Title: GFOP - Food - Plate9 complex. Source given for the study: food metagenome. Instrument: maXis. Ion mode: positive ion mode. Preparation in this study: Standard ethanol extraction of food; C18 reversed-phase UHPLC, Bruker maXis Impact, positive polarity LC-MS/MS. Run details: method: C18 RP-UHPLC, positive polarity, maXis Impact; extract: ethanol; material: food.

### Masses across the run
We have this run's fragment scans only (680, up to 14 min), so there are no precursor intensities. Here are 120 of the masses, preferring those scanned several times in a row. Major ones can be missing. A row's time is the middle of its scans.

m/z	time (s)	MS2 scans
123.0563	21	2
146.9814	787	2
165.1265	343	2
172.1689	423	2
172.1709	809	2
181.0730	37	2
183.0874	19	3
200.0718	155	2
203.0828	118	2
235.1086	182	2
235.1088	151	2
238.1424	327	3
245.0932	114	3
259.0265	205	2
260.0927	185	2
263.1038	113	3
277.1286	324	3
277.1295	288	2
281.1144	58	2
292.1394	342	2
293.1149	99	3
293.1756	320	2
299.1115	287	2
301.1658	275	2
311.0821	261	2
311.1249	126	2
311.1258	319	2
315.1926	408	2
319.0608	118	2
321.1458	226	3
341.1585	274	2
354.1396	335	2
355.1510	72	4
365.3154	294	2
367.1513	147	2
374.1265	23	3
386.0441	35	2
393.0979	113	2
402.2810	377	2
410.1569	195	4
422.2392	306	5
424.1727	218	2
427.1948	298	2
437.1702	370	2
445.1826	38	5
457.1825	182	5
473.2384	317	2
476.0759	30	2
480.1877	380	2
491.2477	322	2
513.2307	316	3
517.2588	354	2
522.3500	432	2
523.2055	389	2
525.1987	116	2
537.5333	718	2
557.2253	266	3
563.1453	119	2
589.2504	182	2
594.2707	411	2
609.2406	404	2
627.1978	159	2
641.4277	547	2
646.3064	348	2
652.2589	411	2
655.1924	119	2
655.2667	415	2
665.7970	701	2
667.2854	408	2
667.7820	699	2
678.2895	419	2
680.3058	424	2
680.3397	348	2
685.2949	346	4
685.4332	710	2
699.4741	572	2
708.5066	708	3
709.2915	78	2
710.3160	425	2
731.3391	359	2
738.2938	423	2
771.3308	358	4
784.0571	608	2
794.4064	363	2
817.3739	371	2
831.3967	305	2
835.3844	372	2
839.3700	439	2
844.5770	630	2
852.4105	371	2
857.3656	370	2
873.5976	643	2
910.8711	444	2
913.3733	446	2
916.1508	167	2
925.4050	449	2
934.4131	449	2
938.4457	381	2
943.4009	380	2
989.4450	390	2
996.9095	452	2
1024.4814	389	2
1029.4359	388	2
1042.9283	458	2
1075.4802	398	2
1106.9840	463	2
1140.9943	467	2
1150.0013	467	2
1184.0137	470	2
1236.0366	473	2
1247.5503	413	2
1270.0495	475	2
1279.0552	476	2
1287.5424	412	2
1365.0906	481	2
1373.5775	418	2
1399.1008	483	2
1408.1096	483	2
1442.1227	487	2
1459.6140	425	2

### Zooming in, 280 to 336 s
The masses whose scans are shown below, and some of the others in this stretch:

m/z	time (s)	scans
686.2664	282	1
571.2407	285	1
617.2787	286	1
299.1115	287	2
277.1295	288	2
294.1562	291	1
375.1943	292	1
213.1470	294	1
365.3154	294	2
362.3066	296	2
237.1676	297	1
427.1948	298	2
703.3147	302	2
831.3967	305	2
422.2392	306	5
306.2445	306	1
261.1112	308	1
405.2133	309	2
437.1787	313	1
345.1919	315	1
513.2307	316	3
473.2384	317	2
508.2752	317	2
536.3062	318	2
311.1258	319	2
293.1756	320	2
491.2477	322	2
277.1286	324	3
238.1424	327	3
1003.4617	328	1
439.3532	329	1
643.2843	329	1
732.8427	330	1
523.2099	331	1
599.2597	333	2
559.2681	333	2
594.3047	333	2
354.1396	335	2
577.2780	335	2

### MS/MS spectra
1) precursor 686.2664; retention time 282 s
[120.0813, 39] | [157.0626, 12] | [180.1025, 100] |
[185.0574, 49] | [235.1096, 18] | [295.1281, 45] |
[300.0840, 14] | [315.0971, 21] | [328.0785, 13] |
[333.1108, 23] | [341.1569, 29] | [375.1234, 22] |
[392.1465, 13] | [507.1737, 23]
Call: Candidate ion formulas, none certain: C24H49NO19P+ 0.11.

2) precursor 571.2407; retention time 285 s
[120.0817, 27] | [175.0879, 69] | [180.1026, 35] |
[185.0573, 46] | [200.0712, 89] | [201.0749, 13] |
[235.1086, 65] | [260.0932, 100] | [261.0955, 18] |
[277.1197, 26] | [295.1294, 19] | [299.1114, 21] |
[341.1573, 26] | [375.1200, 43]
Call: C28H35N4O9+; most likely C28H34N4O9 as [M+H]+. No structure assigned. (p = 0.94).
Assigned peaks:
- m/z 277.1197 C14H17N2O4+
- m/z 260.0932 C14H14NO4+
- m/z 235.1086 C12H15N2O3+
- m/z 200.0712 C12H10NO2+
- m/z 185.0573 C7H9N2O4+
- m/z 180.1026 C10H14NO2+
- m/z 175.0879 C10H11N2O+
- m/z 120.0817 C8H10N+

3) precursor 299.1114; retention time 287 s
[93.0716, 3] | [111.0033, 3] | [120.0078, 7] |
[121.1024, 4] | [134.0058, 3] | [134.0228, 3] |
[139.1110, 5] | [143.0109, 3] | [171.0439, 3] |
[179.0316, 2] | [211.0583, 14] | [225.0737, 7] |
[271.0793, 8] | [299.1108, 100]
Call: [M+Na]+ of C12H20O7; best candidate, uncertain: Triethyl citrate, CCOC(=O)CC(O)(CC(=O)OCC)C(=O)OCC. (p = 0.58).
Structure candidates for C12H20O7 [M+Na]+, most likely first:
- 58% Triethyl citrate, CCOC(=O)CC(O)(CC(=O)OCC)C(=O)OCC
- 42% not listed
Assigned peaks:
- m/z 299.1108 C12H20NaO7+ precursor
- m/z 271.0793 C10H16NaO7+ (loss of C2H4)
- m/z 225.0737 C9H14NaO5+ (loss of C3H6O2)
- m/z 211.0583 C8H12NaO5+ (loss of C4H8O2)
- m/z 179.0316 C7H8NaO4+
- m/z 121.1024 C9H13+
- m/z 93.0716 C7H9+

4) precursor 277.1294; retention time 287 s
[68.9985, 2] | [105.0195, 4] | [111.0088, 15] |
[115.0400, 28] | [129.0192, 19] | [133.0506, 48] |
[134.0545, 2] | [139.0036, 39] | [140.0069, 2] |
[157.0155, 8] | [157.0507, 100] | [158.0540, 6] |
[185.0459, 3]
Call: Elutes with scan 3, and the two masses fit one molecule, C12H20O7, as [M+Na]+ there and [M+H]+ here. Neutral formula C12H20O7 ([M+H]+); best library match Triethyl citrate, SMILES CCOC(=O)CC(O)(CC(=O)OCC)C(=O)OCC. Belongs to Organic acids and derivatives / Carboxylic acids and derivatives.
Assigned peaks:
- m/z 157.0507 C7H9O4+
- m/z 133.0506 C5H9O4+
- m/z 129.0192 C5H5O4+
- m/z 115.0400 C5H7O3+
- m/z 111.0088 C5H3O3+
- m/z 105.0195 C3H5O4+

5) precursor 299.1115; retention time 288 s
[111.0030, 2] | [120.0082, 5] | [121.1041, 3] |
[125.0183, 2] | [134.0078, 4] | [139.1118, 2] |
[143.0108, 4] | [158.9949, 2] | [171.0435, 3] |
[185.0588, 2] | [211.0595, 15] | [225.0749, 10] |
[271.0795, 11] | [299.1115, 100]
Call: Elutes with scan 4, and together they fit one molecule, C12H20O7, as [M+H]+ there and [M+Na]+ here. [M+Na]+ of C12H20O7; best candidate, uncertain: Triethyl citrate, CCOC(=O)CC(O)(CC(=O)OCC)C(=O)OCC. (p = 0.58).
Structure candidates for C12H20O7 [M+Na]+, most likely first:
- 58% Triethyl citrate, CCOC(=O)CC(O)(CC(=O)OCC)C(=O)OCC
- 42% not listed
Assigned peaks:
- m/z 299.1115 C12H20NaO7+ precursor
- m/z 271.0795 C10H16NaO7+ (loss of C2H4)
- m/z 158.9949 C5H3O6+

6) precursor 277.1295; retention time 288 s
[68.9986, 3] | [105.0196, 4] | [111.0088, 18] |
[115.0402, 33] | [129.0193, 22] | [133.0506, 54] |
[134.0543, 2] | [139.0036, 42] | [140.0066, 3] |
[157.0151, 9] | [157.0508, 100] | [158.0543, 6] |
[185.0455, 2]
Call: Elutes with scan 3, and together they fit one molecule, C12H20O7, as [M+Na]+ there and [M+H]+ here. The ion is then C12H21O7+.
Assigned peaks:
- m/z 157.0508 C7H9O4+
- m/z 133.0506 C5H9O4+
- m/z 129.0193 C5H5O4+
- m/z 115.0402 C5H7O3+
- m/z 111.0088 C5H3O3+
- m/z 105.0196 C3H5O4+

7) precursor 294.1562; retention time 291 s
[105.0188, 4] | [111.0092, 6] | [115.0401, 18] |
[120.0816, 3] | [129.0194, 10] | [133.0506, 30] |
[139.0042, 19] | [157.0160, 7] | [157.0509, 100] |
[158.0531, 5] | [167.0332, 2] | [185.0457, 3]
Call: Elutes with scan 4, and the two masses fit one molecule, C12H20O7, as [M+H]+ there and [M+NH4]+ here. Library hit: Triethyl citrate; C12H20O7; [M+NH4]+; O=C(CC(O)(CC(=O)OCC)C(=O)OCC)OCC.
Assigned peaks:
- m/z 157.0509 C7H9O4+
- m/z 133.0506 C5H9O4+
- m/z 129.0194 C5H5O4+
- m/z 115.0401 C5H7O3+
- m/z 111.0092 C5H3O3+
- m/z 105.0188 C3H5O4+

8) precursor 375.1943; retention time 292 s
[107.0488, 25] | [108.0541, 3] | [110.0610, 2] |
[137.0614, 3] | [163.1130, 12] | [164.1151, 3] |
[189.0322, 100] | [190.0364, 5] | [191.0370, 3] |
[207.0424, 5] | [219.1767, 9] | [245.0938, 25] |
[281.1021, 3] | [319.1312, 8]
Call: Candidate ion formulas, none certain: C20H27N2O5+ 0.13.

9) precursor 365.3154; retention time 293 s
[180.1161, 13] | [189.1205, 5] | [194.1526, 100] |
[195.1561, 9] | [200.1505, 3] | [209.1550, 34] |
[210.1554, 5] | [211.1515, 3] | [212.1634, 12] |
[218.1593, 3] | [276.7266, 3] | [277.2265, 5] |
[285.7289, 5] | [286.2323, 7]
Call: Candidate ion formulas, none certain: C22H41N2O2+ 0.17.

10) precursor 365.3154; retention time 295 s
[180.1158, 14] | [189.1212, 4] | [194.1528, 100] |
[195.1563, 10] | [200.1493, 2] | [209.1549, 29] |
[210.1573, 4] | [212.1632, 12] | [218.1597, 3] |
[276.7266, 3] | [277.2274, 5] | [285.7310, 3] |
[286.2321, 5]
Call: Candidate ion formulas, none certain: C22H41N2O2+ 0.36.

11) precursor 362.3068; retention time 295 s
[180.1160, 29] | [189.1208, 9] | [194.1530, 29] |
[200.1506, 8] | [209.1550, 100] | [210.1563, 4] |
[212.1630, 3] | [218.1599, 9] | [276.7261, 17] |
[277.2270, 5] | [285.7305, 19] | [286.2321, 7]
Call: Candidate ion formulas, none certain: C23H40NO2+ 0.63. Top candidate: [M+H]+ of C23H39NO2. If C23H40NO2+: assigned product ions: 209.1550 C13H21O2+, 194.1530 C12H20NO+.

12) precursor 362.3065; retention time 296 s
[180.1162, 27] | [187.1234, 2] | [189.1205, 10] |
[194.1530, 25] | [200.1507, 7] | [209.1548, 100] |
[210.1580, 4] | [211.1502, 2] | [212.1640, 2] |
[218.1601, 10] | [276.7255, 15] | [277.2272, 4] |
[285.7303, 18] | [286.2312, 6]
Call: Candidate ion formulas, none certain: C23H40NO2+ 0.59. Top candidate: [M+H]+ of C23H39NO2. If C23H40NO2+: fragments: 209.1548 C13H21O2+, 194.1530 C12H20NO+.

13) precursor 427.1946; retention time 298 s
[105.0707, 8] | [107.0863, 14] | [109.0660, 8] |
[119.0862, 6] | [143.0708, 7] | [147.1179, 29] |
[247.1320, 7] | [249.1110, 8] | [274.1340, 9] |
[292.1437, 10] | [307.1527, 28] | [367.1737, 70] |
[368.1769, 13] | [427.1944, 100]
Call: C19H32NaO9+; most likely C19H32O9 as [M+Na]+. No structure assigned. (p = 0.94). Likely class: Carboxylic acids and derivatives.
Assigned peaks:
- m/z 427.1944 C19H32NaO9+ precursor
- m/z 367.1737 C17H28NaO7+ (loss of C2H4O2)
- m/z 249.1110 C12H18NaO4+
- m/z 247.1320 C13H20NaO3+
- m/z 147.1179 C11H15+
- m/z 143.0708 C7H11O3+
- m/z 119.0862 C9H11+
- m/z 109.0660 C7H9O+
- m/z 107.0863 C8H11+
- m/z 105.0707 C8H9+

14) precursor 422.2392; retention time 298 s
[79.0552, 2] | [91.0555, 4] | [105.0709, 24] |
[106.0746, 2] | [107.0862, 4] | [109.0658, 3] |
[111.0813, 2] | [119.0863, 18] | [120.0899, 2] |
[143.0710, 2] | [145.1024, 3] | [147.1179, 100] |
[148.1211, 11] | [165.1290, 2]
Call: C19H36NO9+; most likely C19H32O9 as [M+NH4]+. No structure assigned. (p = 0.87).
Assigned peaks:
- m/z 147.1179 C11H15+
- m/z 119.0863 C9H11+
- m/z 105.0709 C8H9+
- m/z 91.0555 C7H7+

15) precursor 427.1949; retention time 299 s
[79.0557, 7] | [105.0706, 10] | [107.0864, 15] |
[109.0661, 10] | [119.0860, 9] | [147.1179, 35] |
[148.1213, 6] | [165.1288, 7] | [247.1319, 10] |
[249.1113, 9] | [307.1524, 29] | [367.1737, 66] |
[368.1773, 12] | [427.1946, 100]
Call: C19H32NaO9+; most likely C19H32O9 as [M+Na]+. No structure assigned. (p = 0.94). Likely class: Carboxylic acids and derivatives.
Assigned peaks:
- m/z 427.1946 C19H32NaO9+ precursor
- m/z 367.1737 C17H28NaO7+ (loss of C2H4O2)
- m/z 249.1113 C12H18NaO4+
- m/z 247.1319 C13H20NaO3+
- m/z 165.1288 C11H17O+
- m/z 147.1179 C11H15+
- m/z 119.0860 C9H11+
- m/z 109.0661 C7H9O+
- m/z 107.0864 C8H11+
- m/z 105.0706 C8H9+
- m/z 79.0557 C6H7+

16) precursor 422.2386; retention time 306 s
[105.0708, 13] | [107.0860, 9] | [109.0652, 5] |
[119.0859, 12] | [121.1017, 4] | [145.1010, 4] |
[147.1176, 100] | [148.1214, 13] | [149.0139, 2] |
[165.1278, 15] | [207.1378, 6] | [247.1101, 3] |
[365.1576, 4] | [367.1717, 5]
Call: C19H36NO9+; most likely C19H32O9 as [M+NH4]+. No structure assigned. (p = 0.85).
Assigned peaks:
- m/z 207.1378 C13H19O2+
- m/z 165.1278 C11H17O+
- m/z 147.1176 C11H15+
- m/z 145.1010 C11H13+
- m/z 119.0859 C9H11+
- m/z 109.0652 C7H9O+
- m/z 107.0860 C8H11+
- m/z 105.0708 C8H9+

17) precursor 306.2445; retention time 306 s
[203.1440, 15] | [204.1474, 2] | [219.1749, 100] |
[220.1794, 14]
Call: Ion formula C19H32NO2+; adduct and structure open. (p = 1.00). Likely class: Benzene and substituted derivatives.
Assigned peaks:
- m/z 219.1749 C15H23O+ (loss of C4H9NO)
- m/z 203.1440 C14H19O+

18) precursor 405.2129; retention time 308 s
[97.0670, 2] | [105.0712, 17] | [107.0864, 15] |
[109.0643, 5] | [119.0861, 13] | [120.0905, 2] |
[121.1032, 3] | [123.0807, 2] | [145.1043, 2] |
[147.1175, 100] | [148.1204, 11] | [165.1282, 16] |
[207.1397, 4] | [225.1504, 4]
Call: Comes out with scan 14, and the two masses fit one molecule, C19H32O9, as [M+NH4]+ there and [M+H]+ here. The ion is then C19H33O9+.
Assigned peaks:
- m/z 207.1397 C13H19O2+
- m/z 165.1282 C11H17O+
- m/z 147.1175 C11H15+
- m/z 119.0861 C9H11+
- m/z 109.0643 C7H9O+
- m/z 107.0864 C8H11+
- m/z 105.0712 C8H9+

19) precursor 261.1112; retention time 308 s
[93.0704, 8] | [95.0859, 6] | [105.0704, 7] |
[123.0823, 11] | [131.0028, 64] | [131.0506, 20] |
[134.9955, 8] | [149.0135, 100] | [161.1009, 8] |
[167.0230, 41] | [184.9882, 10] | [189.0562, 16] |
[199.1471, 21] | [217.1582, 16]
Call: Likely calcium adduct ion: CaC7H22N2O4Na+. (p = 0.60)

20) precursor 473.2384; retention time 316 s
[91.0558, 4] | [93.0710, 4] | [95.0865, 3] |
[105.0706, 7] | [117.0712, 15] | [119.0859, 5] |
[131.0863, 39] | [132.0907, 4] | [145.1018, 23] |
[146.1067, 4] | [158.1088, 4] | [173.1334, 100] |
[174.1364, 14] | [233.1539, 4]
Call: Ion formula C23H37O10+; adduct and structure open. (p = 0.99).
Assigned peaks:
- m/z 173.1334 C13H17+
- m/z 145.1018 C11H13+
- m/z 131.0863 C10H11+
- m/z 119.0859 C9H11+
- m/z 117.0712 C9H9+
- m/z 105.0706 C8H9+

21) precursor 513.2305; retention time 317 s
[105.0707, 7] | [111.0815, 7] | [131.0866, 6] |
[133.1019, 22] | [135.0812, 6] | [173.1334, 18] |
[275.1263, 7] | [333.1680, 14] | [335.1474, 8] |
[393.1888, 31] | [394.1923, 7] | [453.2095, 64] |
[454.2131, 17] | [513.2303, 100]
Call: Best ion formula, uncertain: C23H38NaO11+. (p = 0.59).
Assigned peaks:
- m/z 513.2303 C23H38NaO11+ precursor
- m/z 453.2095 C21H34NaO9+ (loss of C2H4O2)
- m/z 335.1474 C16H24NaO6+
- m/z 333.1680 C17H26NaO5+
- m/z 173.1334 C13H17+
- m/z 135.0812 C9H11O+
- m/z 133.1019 C10H13+
- m/z 131.0866 C10H11+
- m/z 111.0815 C7H11O+
- m/z 105.0707 C8H9+

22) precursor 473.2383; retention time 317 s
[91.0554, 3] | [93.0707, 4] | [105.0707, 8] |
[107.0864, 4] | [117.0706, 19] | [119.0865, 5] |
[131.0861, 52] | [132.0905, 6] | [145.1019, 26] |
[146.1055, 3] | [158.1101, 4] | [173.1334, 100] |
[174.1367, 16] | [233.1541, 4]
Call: Ion formula C23H37O10+; adduct and structure open. (p = 0.99).
Assigned peaks:
- m/z 173.1334 C13H17+
- m/z 145.1019 C11H13+
- m/z 131.0861 C10H11+
- m/z 119.0865 C9H11+
- m/z 117.0706 C9H9+
- m/z 105.0707 C8H9+
- m/z 93.0707 C7H9+

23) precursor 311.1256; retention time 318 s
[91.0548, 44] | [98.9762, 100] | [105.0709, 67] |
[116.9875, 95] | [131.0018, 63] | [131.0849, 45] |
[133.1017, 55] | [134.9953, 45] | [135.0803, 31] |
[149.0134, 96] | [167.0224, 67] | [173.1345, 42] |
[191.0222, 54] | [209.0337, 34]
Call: Small ions: 105.0709 C8H9+.

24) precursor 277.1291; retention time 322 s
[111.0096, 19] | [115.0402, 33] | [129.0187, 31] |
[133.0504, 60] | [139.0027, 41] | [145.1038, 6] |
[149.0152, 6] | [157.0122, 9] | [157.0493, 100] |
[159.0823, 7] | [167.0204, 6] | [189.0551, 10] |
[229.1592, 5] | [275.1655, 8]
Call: [M+H]+ of C12H20O7; best candidate, uncertain: Triethyl citrate, CCOC(=O)CC(O)(CC(=O)OCC)C(=O)OCC. (p = 0.67). Likely class: Carboxylic acids and derivatives.
Structure candidates for C12H20O7 [M+H]+, most likely first:
- 67% Triethyl citrate, CCOC(=O)CC(O)(CC(=O)OCC)C(=O)OCC
- 33% not listed
Assigned peaks:
- m/z 189.0551 C11H9O3+
- m/z 167.0204 C4H7O7+
- m/z 159.0823 C11H11O+
- m/z 157.0493 C7H9O4+
- m/z 133.0504 C5H9O4+
- m/z 129.0187 C5H5O4+
- m/z 115.0402 C5H7O3+
- m/z 111.0096 C5H3O3+

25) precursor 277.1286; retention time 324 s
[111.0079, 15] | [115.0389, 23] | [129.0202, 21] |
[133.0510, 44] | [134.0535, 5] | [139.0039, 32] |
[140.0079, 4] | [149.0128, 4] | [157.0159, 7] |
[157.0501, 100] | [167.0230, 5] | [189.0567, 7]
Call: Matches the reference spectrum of Triethyl citrate. Formula C12H20O7, ion [M+H]+, structure CCOC(=O)CC(O)(CC(=O)OCC)C(=O)OCC. Compound class: Organic acids and derivatives > Carboxylic acids and derivatives.
Assigned peaks:
- m/z 157.0501 C7H9O4+
- m/z 133.0510 C5H9O4+
- m/z 129.0202 C5H5O4+
- m/z 115.0389 C5H7O3+
- m/z 111.0079 C5H3O3+

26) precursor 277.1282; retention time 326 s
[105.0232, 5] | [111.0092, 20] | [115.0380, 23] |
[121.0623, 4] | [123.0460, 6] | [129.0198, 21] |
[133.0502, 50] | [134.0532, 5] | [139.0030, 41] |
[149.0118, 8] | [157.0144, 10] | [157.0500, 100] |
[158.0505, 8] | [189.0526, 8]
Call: Level 2: Triethyl citrate | C12H20O7 | [M+H]+ | O=C(CC(O)(CC(=O)OCC)C(=O)OCC)OCC. Belongs to Carboxylic acids and derivatives.
Assigned peaks:
- m/z 157.0500 C7H9O4+
- m/z 133.0502 C5H9O4+
- m/z 129.0198 C5H5O4+
- m/z 115.0380 C5H7O3+
- m/z 111.0092 C5H3O3+

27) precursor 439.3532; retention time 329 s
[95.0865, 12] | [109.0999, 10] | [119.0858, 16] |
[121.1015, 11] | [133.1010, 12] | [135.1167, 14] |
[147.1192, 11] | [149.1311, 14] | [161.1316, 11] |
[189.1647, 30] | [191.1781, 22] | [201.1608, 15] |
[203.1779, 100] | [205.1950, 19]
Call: Candidate ion formulas, none certain: C25H47N2O4+ 0.77. Top candidate: [M+H]+ of C25H46N2O4. If C25H47N2O4+: peaks explained: 205.1950 C15H25+, 203.1779 C10H23N2O2+, 201.1608 C10H21N2O2+, 191.1781 C9H23N2O2+, 189.1647 C14H21+, 161.1316 C12H17+, 147.1192 C11H15+, 135.1167 C10H15+, 133.1010 C10H13+, 121.1015 C9H13+, 119.0858 C9H11+, 109.0999 C8H13+, 95.0865 C7H11+.

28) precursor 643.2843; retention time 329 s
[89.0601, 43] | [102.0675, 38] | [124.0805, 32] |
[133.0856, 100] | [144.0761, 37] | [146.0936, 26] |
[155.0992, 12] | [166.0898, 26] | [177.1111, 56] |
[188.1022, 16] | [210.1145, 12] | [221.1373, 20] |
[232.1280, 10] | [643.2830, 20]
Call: Small ions: 89.0601 C4H9O2+. Often a marker: 89.0601 (polyethylene glycol unit); isomers are possible.

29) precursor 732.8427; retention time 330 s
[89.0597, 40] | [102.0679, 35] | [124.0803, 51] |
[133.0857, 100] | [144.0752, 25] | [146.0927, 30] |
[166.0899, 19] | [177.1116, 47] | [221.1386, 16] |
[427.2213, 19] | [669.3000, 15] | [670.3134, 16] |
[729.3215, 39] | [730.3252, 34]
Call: Small ions: 89.0597 C4H9O2+. Often a marker: 89.0597 (polyethylene glycol unit); isomers are possible.

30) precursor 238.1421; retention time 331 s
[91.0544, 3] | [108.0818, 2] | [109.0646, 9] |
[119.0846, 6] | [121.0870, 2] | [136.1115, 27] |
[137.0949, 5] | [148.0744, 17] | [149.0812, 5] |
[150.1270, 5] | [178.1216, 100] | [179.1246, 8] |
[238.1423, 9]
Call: C13H20NO3+; most likely C13H19NO3 as [M+H]+. No structure assigned. This scan alone may not settle the call. (p = 0.72).
Assigned peaks:
- m/z 238.1423 C13H20NO3+ precursor
- m/z 178.1216 C11H16NO+ (loss of C2H4O2)
- m/z 150.1270 C10H16N+ (loss of C3H4O3)
- m/z 136.1115 C9H14N+
- m/z 119.0846 C9H11+
- m/z 109.0646 C7H9O+

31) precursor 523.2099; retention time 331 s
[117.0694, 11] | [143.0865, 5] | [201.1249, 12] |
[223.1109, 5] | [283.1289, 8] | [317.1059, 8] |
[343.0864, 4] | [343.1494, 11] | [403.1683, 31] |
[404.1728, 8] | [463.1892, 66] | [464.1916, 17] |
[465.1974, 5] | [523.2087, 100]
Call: Candidate ion formulas, none certain: C28H31N2O8+ 0.10. Neutral losses: C2H4O2 to 463.1892, C6H12O6 to 343.1494.

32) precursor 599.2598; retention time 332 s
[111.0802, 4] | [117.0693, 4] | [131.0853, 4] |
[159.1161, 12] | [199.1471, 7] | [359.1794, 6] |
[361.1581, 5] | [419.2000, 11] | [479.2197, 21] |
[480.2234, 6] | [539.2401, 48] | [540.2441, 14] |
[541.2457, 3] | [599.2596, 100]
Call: Neutral losses: C2H4O2 to 539.2401, C6H12O6 to 419.2000.

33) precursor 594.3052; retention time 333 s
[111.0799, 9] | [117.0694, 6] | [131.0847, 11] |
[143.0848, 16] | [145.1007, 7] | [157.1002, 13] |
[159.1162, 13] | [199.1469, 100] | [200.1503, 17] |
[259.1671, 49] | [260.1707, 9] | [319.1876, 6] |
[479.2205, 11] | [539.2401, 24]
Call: C27H48NO13+; most likely C27H44O13 as [M+NH4]+. No structure assigned. (p = 0.90).
Assigned peaks:
- m/z 199.1469 C15H19+
- m/z 159.1162 C12H15+
- m/z 157.1002 C12H13+
- m/z 145.1007 C11H13+
- m/z 143.0848 C11H11+
- m/z 131.0847 C10H11+
- m/z 117.0694 C9H9+
- m/z 111.0799 C7H11O+

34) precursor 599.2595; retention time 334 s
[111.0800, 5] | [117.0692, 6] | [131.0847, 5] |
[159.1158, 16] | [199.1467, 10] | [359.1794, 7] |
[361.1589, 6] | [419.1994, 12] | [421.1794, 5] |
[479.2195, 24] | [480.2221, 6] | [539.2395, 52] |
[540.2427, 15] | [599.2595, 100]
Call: Comes out with scan 33, and the two masses fit one molecule, C27H44O13, as [M+NH4]+ there and [M+Na]+ here. Without that clue: Neutral losses: C2H4O2 to 539.2395, C6H12O6 to 419.1994.

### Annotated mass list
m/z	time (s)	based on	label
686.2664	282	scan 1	unknown
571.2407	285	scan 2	probably C28H34N4O9 [M+H]+
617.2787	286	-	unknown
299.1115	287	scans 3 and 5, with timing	probably [M+Na]+ of the molecule that gives 277.1295 (putatively Triethyl citrate), usually a lab contaminant
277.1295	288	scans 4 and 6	putatively Triethyl citrate, C12H20O7 [M+H]+, usually a lab contaminant
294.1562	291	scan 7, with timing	probably [M+NH4]+ of the molecule that gives 277.1295 (putatively Triethyl citrate), usually a lab contaminant
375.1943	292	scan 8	unknown
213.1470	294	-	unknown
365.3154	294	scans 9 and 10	unknown
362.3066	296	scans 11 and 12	unknown
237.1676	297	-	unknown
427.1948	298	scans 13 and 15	probably C19H32O9 [M+Na]+
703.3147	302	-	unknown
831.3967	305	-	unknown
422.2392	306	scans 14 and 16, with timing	probably [M+NH4]+ of the molecule that gives 405.2133 (C19H32O9)
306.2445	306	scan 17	C19H32NO2+
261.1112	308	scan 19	probably a calcium adduct ion
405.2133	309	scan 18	probably C19H32O9 [M+H]+
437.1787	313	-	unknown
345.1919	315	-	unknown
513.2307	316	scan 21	tentatively C23H38NaO11+
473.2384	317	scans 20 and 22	C23H37O10+
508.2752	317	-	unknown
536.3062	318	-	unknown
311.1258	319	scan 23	unknown
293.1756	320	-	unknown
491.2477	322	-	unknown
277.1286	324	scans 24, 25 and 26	putatively Triethyl citrate, C12H20O7 [M+H]+, usually a lab contaminant
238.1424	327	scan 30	probably C13H19NO3 [M+H]+
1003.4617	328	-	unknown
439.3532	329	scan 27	unknown
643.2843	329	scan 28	unknown
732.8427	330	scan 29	unknown
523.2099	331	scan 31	unknown
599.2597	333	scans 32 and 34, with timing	probably [M+Na]+ of the molecule that gives 594.3047 (C27H44O13)
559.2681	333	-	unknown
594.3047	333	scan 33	probably C27H44O13 [M+NH4]+
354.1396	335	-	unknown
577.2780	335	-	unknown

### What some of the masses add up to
- At 288 s, 3 masses probably come from one molecule, putatively Triethyl citrate (C12H20O7), usually a lab contaminant: 277.1295 [M+H]+, 299.1115 [M+Na]+ and 294.1562 [M+NH4]+.
- At 309 s, 2 masses probably come from one molecule, C19H32O9: 405.2133 [M+H]+ and 422.2392 [M+NH4]+.
- At 333 s, 2 masses probably come from one molecule, C27H44O13: 594.3047 [M+NH4]+ and 599.2597 [M+Na]+.